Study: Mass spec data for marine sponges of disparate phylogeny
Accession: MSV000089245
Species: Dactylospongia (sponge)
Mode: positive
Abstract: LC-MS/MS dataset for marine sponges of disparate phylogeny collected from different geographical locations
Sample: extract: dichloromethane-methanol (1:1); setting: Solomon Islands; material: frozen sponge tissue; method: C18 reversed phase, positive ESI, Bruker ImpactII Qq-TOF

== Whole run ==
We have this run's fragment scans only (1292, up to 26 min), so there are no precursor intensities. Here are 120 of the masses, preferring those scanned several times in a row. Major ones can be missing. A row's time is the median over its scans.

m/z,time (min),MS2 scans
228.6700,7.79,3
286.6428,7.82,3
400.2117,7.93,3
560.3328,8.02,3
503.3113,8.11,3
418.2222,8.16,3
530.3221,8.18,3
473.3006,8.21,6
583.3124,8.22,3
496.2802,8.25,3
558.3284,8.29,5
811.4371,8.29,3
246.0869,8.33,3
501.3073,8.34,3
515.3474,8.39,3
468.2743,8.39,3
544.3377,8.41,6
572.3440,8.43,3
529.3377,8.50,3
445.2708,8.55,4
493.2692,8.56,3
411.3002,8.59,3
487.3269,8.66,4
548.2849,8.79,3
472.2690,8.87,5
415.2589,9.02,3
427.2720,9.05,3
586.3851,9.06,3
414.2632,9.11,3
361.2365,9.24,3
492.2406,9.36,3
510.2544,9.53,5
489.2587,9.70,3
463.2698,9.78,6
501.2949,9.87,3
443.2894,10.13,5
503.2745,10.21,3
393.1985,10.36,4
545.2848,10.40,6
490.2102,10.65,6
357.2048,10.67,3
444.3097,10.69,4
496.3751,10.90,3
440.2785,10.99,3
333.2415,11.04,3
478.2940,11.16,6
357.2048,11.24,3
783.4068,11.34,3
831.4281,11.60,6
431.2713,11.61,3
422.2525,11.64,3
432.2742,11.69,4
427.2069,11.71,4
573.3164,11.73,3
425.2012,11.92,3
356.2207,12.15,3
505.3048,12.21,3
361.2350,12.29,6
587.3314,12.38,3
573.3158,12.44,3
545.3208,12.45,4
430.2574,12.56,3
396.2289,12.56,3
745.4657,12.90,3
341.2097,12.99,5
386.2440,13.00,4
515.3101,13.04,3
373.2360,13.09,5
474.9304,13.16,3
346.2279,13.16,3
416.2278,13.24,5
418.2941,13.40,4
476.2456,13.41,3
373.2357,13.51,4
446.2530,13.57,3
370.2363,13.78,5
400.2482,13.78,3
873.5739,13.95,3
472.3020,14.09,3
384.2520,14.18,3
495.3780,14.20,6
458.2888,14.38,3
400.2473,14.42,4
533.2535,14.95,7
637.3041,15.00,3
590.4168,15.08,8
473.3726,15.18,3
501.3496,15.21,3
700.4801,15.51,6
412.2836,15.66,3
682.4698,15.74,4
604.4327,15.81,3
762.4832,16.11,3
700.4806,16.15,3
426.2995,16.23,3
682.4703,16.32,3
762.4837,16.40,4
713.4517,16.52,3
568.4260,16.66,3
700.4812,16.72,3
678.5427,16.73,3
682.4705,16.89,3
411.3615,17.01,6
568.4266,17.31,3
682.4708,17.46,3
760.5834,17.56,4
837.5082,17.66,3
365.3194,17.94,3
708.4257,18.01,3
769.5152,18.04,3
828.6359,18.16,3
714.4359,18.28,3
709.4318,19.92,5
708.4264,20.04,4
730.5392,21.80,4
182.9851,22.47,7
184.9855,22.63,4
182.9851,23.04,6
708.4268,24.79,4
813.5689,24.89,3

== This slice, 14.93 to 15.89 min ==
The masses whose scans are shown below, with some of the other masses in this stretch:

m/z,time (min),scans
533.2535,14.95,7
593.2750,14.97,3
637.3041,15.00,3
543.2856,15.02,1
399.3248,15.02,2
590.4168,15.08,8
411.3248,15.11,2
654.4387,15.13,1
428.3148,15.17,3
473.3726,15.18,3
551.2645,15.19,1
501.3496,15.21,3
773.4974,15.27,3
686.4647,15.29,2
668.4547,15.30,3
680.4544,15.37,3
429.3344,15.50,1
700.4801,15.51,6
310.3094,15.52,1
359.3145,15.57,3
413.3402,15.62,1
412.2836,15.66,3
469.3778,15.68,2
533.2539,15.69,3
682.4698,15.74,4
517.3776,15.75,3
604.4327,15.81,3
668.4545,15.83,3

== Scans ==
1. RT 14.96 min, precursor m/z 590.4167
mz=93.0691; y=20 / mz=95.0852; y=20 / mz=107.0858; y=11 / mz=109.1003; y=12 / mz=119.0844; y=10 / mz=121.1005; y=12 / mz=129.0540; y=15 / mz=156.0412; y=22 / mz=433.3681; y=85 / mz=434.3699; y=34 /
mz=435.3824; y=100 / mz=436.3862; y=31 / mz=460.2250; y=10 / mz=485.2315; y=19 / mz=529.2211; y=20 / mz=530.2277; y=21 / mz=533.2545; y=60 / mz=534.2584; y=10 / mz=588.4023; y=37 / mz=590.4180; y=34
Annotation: Ion C31H61NO7P+, likely [M+H]+ of C31H60NO7P; structure open. This scan alone may not settle the call. (p = 0.83).
Annotated peaks: m/z 93.0691 C7H9+; m/z 95.0852 C7H11+; m/z 107.0858 C8H11+; m/z 109.1003 C8H13+; m/z 119.0844 C9H11+; m/z 129.0540 C6H9O3+; m/z 156.0412 C3H11NO4P+; m/z 433.3681 C28H49O3+; m/z 435.3824 C28H51O3+; m/z 590.4180 C31H61NO7P+ (precursor)

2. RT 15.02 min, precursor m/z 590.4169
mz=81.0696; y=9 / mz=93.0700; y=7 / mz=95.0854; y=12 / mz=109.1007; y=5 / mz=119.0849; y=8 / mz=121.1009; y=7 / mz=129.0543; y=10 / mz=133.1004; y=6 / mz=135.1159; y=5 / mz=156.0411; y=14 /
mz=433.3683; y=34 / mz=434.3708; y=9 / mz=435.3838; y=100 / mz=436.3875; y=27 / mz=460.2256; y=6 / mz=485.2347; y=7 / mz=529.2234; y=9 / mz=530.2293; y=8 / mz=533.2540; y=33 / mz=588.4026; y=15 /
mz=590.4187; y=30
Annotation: Ion C31H61NO7P+, likely [M+H]+ of C31H60NO7P; structure open. This scan alone may not settle the call. (p = 0.89).
Annotated peaks: m/z 81.0696 C6H9+; m/z 93.0700 C7H9+; m/z 95.0854 C7H11+; m/z 109.1007 C8H13+; m/z 119.0849 C9H11+; m/z 129.0543 C6H9O3+; m/z 133.1004 C10H13+; m/z 156.0411 C3H11NO4P+; m/z 433.3683 C28H49O3+; m/z 435.3838 C28H51O3+; m/z 590.4187 C31H61NO7P+ (precursor)

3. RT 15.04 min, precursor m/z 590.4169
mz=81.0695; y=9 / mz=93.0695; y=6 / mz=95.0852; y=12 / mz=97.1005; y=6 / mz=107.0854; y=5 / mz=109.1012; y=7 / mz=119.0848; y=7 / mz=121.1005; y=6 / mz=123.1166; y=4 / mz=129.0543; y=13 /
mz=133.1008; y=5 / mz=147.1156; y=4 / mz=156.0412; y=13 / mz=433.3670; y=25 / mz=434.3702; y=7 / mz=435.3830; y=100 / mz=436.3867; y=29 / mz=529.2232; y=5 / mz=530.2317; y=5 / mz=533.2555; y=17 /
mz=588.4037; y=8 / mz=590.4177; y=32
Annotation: Ion C31H61NO7P+, likely [M+H]+ of C31H60NO7P; structure open. This scan alone may not settle the call. (p = 0.87).
Annotated peaks: m/z 81.0695 C6H9+; m/z 93.0695 C7H9+; m/z 95.0852 C7H11+; m/z 97.1005 C7H13+; m/z 107.0854 C8H11+; m/z 109.1012 C8H13+; m/z 119.0848 C9H11+; m/z 123.1166 C9H15+; m/z 129.0543 C6H9O3+; m/z 133.1008 C10H13+; m/z 147.1156 C11H15+; m/z 156.0412 C3H11NO4P+; m/z 433.3670 C28H49O3+; m/z 435.3830 C28H51O3+; m/z 590.4177 C31H61NO7P+ (precursor)

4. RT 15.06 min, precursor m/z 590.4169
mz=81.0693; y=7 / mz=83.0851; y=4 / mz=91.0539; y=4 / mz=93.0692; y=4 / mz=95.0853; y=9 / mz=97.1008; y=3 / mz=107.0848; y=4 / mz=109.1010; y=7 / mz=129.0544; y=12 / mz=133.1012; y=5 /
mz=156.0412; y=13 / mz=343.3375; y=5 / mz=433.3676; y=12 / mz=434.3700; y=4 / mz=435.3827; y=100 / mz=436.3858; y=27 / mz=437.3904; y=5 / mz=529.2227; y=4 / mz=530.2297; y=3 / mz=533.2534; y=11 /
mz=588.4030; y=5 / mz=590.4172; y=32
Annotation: Tentatively the lipid LPE 26:2 (C31H60NO7P, [M+H]+). (p = 0.66).
Annotated peaks: m/z 81.0693 C6H9+; m/z 91.0539 C7H7+; m/z 95.0853 C7H11+; m/z 109.1010 C8H13+; m/z 129.0544 C6H9O3+; m/z 133.1012 C10H13+; m/z 156.0412 C3H11NO4P+; m/z 343.3375 C25H43+; m/z 433.3676 C28H49O3+; m/z 435.3827 C28H51O3+; m/z 590.4172 C31H61NO7P+ (precursor)

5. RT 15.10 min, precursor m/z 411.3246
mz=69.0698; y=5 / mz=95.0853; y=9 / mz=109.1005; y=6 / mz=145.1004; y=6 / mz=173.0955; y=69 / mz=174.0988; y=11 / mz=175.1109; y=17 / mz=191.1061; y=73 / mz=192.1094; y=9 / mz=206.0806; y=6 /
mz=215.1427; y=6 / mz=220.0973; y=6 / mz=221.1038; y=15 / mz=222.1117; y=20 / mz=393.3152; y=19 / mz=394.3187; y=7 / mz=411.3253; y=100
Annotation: The ion is C28H43O2+. (p = 1.00). Likely class: Steroids and steroid derivatives.
Annotated peaks: m/z 69.0698 C5H9+; m/z 95.0853 C7H11+; m/z 109.1005 C8H13+; m/z 145.1004 C11H13+; m/z 173.0955 C12H13O+; m/z 175.1109 C12H15O+; m/z 191.1061 C12H15O2+; m/z 215.1427 C15H19O+; m/z 393.3152 C28H41O+; m/z 411.3253 C28H43O2+ (precursor)

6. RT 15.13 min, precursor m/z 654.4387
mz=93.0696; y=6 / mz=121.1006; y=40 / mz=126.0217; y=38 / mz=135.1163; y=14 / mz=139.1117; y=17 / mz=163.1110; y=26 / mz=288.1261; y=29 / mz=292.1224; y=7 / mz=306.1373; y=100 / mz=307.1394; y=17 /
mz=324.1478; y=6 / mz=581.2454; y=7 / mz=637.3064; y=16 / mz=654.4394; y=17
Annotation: Fragments with one fitting formula: 93.0696 C7H9+.

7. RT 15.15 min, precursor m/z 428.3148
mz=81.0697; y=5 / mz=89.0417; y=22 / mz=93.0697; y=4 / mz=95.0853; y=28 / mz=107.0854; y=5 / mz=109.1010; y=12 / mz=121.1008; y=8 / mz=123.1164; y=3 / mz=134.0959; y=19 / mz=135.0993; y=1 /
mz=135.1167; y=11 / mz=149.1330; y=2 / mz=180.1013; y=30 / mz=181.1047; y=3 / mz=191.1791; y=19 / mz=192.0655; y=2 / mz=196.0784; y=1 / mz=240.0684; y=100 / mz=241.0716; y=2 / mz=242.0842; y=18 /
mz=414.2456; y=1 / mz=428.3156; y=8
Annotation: Ion formula probably C27H42NO3+. Much of the strong signal is not assigned to this ion.

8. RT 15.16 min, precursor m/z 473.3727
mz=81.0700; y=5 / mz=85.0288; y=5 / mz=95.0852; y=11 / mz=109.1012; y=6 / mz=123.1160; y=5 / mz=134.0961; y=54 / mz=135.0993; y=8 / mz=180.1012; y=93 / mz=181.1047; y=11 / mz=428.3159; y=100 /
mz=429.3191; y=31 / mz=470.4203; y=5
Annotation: Ion formula probably C29H49N2O3+. (p = 0.71).
Annotated peaks: m/z 81.0700 C6H9+; m/z 85.0288 C4H5O2+; m/z 95.0852 C7H11+; m/z 109.1012 C8H13+; m/z 123.1160 C9H15+; m/z 134.0961 C9H12N+; m/z 180.1012 C10H14NO2+; m/z 428.3159 C27H42NO3+

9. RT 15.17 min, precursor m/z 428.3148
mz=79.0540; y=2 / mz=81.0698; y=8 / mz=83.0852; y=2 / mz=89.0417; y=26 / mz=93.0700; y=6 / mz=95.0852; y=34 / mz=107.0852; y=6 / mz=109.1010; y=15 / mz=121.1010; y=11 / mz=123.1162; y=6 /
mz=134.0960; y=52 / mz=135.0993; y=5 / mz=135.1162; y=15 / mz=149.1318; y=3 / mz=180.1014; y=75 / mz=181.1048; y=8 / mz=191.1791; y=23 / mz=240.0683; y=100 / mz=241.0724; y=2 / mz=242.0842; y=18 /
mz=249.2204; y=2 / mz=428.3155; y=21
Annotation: Ion formula probably C27H42NO3+. (p = 0.51).
Annotated peaks: m/z 81.0698 C6H9+; m/z 93.0700 C7H9+; m/z 95.0852 C7H11+; m/z 107.0852 C8H11+; m/z 109.1010 C8H13+; m/z 123.1162 C9H15+; m/z 134.0960 C9H12N+; m/z 180.1014 C10H14NO2+; m/z 428.3155 C27H42NO3+ (precursor)

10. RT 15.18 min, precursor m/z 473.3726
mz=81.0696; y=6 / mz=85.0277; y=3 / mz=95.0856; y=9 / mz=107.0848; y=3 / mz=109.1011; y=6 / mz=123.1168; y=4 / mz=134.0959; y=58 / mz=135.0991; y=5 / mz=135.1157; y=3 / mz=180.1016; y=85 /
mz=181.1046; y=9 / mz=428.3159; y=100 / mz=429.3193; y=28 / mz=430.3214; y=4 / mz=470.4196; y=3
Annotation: Ion formula probably C29H49N2O3+. (p = 0.71).
Annotated peaks: m/z 81.0696 C6H9+; m/z 95.0856 C7H11+; m/z 109.1011 C8H13+; m/z 134.0959 C9H12N+; m/z 180.1016 C10H14NO2+; m/z 428.3159 C27H42NO3+

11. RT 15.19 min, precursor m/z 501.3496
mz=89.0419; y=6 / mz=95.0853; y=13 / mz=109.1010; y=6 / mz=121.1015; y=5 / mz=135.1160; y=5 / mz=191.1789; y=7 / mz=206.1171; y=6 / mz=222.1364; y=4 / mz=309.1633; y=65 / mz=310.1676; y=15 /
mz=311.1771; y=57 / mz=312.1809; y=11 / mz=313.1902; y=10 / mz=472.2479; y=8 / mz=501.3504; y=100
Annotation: Fragments with one fitting formula: 109.1010 C8H13+, 95.0853 C7H11+.

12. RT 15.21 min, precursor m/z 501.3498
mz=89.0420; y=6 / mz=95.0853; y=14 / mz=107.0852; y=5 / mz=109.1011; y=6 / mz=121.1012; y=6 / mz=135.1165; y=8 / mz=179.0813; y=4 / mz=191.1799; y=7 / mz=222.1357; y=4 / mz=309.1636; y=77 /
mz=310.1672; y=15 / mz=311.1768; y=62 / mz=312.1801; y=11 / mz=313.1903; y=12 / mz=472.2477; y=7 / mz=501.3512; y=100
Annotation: Fragments with one fitting formula: 109.1011 C8H13+, 107.0852 C8H11+, 95.0853 C7H11+.

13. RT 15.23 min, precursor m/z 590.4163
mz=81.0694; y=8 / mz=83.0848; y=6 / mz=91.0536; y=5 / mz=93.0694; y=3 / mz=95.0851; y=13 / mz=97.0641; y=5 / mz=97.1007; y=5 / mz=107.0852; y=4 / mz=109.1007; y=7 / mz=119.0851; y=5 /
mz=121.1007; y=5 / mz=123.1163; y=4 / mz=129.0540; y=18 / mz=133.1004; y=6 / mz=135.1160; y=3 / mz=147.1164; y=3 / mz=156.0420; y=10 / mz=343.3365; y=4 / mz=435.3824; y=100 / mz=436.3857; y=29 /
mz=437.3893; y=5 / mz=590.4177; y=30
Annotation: Tentatively the lipid LPE 26:2 (C31H60NO7P, [M+H]+). (p = 0.68).
Annotated peaks: m/z 81.0694 C6H9+; m/z 83.0848 C6H11+; m/z 91.0536 C7H7+; m/z 95.0851 C7H11+; m/z 97.0641 C6H9O+; m/z 97.1007 C7H13+; m/z 107.0852 C8H11+; m/z 109.1007 C8H13+; m/z 119.0851 C9H11+; m/z 129.0540 C6H9O3+; m/z 133.1004 C10H13+; m/z 156.0420 C3H11NO4P+; m/z 435.3824 C28H51O3+; m/z 590.4177 C31H61NO7P+ (precursor)

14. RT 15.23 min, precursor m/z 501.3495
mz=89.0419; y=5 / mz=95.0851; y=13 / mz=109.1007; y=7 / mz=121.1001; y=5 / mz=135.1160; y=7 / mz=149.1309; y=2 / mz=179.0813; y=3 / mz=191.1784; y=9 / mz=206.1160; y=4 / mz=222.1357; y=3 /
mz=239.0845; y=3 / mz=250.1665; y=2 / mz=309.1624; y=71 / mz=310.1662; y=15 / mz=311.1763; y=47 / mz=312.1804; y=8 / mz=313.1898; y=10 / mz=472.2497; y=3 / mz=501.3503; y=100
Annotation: Fragments with one fitting formula: 109.1007 C8H13+, 95.0851 C7H11+.

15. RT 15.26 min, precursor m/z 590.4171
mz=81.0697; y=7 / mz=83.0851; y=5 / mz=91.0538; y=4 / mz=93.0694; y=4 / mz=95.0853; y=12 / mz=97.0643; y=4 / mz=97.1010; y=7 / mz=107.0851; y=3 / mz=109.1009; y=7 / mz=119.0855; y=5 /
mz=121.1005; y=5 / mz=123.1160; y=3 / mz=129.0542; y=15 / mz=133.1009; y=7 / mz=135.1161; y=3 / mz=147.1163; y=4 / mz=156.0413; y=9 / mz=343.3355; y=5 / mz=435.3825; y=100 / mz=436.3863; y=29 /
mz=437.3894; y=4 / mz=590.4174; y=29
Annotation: The ion is C31H61NO7P+. (p = 0.96).
Annotated peaks: m/z 81.0697 C6H9+; m/z 83.0851 C6H11+; m/z 93.0694 C7H9+; m/z 95.0853 C7H11+; m/z 97.1010 C7H13+; m/z 109.1009 C8H13+; m/z 119.0855 C9H11+; m/z 129.0542 C6H9O3+; m/z 133.1009 C10H13+; m/z 156.0413 C3H11NO4P+; m/z 343.3355 C25H43+; m/z 435.3825 C28H51O3+; m/z 590.4174 C31H61NO7P+ (precursor)

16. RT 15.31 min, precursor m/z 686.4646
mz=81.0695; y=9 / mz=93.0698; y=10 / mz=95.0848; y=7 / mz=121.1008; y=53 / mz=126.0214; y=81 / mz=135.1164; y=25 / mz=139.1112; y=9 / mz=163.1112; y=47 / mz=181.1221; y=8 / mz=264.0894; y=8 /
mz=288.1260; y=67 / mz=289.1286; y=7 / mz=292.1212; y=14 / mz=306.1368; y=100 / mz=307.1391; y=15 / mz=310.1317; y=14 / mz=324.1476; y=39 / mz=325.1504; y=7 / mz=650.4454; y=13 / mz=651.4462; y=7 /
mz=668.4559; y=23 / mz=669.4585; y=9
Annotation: Neutral losses: H2O to 668.4559, 2 H2O to 650.4454. Fragments with one fitting formula: 93.0698 C7H9+, 81.0695 C6H9+. Tentative formulas, best first: C37H68NO8S+, score 0.09.

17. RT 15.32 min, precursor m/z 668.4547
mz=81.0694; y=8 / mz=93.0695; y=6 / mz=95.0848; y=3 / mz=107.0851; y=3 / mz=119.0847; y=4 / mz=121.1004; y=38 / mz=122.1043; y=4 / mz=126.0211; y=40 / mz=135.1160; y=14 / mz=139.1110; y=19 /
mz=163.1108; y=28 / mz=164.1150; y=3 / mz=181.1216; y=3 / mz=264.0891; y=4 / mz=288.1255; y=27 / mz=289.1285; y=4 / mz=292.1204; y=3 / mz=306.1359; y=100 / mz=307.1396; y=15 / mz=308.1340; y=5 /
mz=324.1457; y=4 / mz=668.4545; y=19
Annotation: Fragments with one fitting formula: 93.0695 C7H9+, 81.0694 C6H9+.

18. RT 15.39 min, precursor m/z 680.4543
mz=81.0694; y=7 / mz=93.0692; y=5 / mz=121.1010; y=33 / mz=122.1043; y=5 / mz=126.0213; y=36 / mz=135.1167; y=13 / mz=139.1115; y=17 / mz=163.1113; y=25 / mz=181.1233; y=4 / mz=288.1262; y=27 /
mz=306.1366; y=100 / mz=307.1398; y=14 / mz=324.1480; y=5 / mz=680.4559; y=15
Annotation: Fragments with one fitting formula: 81.0694 C6H9+.

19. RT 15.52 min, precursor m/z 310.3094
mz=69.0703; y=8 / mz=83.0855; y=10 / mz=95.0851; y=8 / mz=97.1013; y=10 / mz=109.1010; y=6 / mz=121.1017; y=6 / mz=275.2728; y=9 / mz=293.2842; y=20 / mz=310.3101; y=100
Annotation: The ion is C20H40NO+. (p = 1.00).
Annotated peaks: m/z 69.0703 C5H9+; m/z 83.0855 C6H11+; m/z 95.0851 C7H11+; m/z 97.1013 C7H13+; m/z 109.1010 C8H13+; m/z 275.2728 C20H35+; m/z 293.2842 C20H37O+; m/z 310.3101 C20H40NO+ (precursor)

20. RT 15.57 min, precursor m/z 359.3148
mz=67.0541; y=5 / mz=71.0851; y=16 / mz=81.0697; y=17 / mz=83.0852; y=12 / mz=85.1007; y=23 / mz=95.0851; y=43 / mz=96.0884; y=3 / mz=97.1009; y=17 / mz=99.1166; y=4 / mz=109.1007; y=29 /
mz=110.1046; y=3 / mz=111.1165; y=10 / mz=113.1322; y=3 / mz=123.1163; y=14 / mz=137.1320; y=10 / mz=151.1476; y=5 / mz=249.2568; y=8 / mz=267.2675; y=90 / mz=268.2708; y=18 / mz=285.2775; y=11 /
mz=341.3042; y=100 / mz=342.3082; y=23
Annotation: Tentative: MG 18:0 (C21H42O4, [M+H]+).
Annotated peaks: m/z 67.0541 C5H7+; m/z 71.0851 C5H11+; m/z 81.0697 C6H9+; m/z 83.0852 C6H11+; m/z 85.1007 C6H13+; m/z 95.0851 C7H11+; m/z 97.1009 C7H13+; m/z 99.1166 C7H15+; m/z 109.1007 C8H13+; m/z 111.1165 C8H15+; m/z 123.1163 C9H15+; m/z 137.1320 C10H17+; m/z 151.1476 C11H19+; m/z 249.2568 C18H33+; m/z 267.2675 C18H35O+; m/z 285.2775 C18H37O2+; m/z 341.3042 C21H41O3+

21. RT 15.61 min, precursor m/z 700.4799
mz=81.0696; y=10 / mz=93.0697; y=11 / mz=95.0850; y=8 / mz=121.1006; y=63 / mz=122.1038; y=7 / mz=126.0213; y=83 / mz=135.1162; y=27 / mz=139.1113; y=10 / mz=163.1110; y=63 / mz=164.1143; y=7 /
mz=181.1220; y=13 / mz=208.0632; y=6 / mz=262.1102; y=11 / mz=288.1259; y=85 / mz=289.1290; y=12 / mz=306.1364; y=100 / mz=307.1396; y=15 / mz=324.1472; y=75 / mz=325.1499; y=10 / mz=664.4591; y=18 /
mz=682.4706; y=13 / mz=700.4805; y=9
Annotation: [M+H]+ of C38H69NO8S; a weak lead is CCCCCCCCCCCCCCCCC=CCCC#CCCC(=O)OC(C)CC(O)CCCC(C)(O)CC(=O)NCCS(=O)(=O)O or something close to it. (p = 0.52).
Annotated peaks: m/z 81.0696 C6H9+; m/z 93.0697 C7H9+; m/z 95.0850 C7H11+; m/z 126.0213 C2H8NO3S+; m/z 139.1113 C9H15O+; m/z 163.1110 C11H15O+; m/z 181.1220 C11H17O2+; m/z 208.0632 C7H14NO4S+; m/z 262.1102 C11H20NO4S+; m/z 288.1259 C13H22NO4S+; m/z 306.1364 C13H24NO5S+; m/z 324.1472 C13H26NO6S+; m/z 664.4591 C38H66NO6S+; m/z 682.4706 C38H68NO7S+; m/z 700.4805 C38H70NO8S+ (precursor)
Possible structures for C38H69NO8S [M+H]+ (probability): CCCCCCCCCCCCCCCCC=CCCC#CCCC(=O)OC(C)CC(O)CCCC(C)(O)CC(=O)NCCS(=O)(=O)O: 0.35; other: 0.65

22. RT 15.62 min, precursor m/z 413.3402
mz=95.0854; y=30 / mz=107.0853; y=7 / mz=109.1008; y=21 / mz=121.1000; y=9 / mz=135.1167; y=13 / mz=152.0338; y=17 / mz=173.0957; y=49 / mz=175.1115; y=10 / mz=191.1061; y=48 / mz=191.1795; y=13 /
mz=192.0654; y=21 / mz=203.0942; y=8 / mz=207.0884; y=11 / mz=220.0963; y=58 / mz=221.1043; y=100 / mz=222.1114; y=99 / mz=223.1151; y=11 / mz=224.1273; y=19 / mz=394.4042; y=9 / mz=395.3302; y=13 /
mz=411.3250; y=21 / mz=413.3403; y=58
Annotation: Ion formula probably C28H45O2+.

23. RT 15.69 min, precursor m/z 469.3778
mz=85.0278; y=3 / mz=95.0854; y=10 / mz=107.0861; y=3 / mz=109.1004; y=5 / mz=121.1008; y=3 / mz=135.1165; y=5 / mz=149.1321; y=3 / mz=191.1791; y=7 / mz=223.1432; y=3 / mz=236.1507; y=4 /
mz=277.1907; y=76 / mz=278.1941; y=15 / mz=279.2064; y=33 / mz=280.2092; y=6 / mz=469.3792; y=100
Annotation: Tentative formulas, best first: C30H49N2O2+, score 0.53. The first would be C30H48N2O2 as [M+H]+. Assuming C30H49N2O2+: fragments: 279.2064 C16H27N2O2+, 277.1907 C16H25N2O2+, 223.1432 C12H19N2O2+, 109.1004 C8H13+, 95.0854 C7H11+.

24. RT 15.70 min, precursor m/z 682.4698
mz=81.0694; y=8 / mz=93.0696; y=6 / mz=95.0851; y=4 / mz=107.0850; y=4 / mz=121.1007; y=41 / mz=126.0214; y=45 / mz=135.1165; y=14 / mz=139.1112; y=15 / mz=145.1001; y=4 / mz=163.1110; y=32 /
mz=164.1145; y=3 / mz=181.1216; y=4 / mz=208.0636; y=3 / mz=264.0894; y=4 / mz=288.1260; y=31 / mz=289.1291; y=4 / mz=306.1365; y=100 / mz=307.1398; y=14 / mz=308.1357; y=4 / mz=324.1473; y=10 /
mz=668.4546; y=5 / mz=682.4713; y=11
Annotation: Ion formula probably C38H68NO7S+. (p = 0.68).
Annotated peaks: m/z 81.0694 C6H9+; m/z 93.0696 C7H9+; m/z 95.0851 C7H11+; m/z 126.0214 C2H8NO3S+; m/z 139.1112 C9H15O+; m/z 163.1110 C11H15O+; m/z 288.1260 C13H22NO4S+; m/z 306.1365 C13H24NO5S+; m/z 324.1473 C13H26NO6S+; m/z 668.4546 C37H66NO7S+; m/z 682.4713 C38H68NO7S+ (precursor)

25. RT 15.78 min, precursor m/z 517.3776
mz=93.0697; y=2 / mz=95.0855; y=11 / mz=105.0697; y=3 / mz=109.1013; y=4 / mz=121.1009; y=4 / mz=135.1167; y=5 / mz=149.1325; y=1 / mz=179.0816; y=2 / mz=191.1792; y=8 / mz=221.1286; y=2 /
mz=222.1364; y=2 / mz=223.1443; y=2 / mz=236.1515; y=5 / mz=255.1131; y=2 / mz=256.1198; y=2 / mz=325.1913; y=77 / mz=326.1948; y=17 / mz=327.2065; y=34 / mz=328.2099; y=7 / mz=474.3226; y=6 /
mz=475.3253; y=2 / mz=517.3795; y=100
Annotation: Fragments with one fitting formula: 95.0855 C7H11+.

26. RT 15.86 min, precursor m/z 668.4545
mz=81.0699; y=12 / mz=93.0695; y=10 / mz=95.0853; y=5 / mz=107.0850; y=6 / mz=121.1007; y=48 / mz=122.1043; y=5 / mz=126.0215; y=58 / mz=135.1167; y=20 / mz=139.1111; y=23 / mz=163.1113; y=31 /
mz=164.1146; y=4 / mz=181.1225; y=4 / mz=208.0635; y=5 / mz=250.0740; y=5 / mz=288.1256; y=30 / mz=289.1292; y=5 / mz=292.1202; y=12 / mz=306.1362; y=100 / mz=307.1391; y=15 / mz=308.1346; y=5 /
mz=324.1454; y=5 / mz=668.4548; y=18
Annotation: Fragments with one fitting formula: 95.0853 C7H11+, 93.0695 C7H9+, 81.0699 C6H9+. Tentative formulas, best first: C37H66NO7S+, score 0.33.

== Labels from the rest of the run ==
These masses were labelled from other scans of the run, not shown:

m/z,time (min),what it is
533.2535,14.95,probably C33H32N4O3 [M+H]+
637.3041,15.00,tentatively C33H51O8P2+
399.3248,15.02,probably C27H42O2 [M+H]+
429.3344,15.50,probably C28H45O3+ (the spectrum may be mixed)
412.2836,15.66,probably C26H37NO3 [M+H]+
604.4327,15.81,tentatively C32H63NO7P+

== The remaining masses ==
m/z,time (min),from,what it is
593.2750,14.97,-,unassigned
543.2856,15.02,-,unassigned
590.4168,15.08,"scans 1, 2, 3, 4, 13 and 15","tentatively LPE 26:2, C31H60NO7P [M+H]+"
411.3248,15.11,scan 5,C28H43O2+
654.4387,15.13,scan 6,unassigned
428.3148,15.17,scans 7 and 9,tentatively C27H42NO3+ (the spectrum may be mixed)
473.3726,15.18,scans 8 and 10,tentatively C29H49N2O3+
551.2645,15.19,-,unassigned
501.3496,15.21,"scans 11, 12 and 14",unassigned
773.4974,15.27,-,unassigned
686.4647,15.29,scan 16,unassigned
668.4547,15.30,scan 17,unassigned
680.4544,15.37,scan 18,unassigned
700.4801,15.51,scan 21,"tentatively CCCCCCCCCCCCCCCCC=CCCC#CCCC(=O)OC(C)CC(O)CCCC(C)(O)CC(=O)NCCS(=O)(=O)O or an isomer, C38H69NO8S [M+H]+"
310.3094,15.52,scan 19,C20H40NO+
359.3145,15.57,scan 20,"tentatively MG 18:0 or an isomer, C21H42O4 [M+H]+"
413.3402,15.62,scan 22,tentatively C28H45O2+
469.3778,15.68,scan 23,unassigned
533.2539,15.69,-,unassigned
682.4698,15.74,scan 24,tentatively C38H68NO7S+
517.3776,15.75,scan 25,unassigned
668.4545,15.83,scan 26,unassigned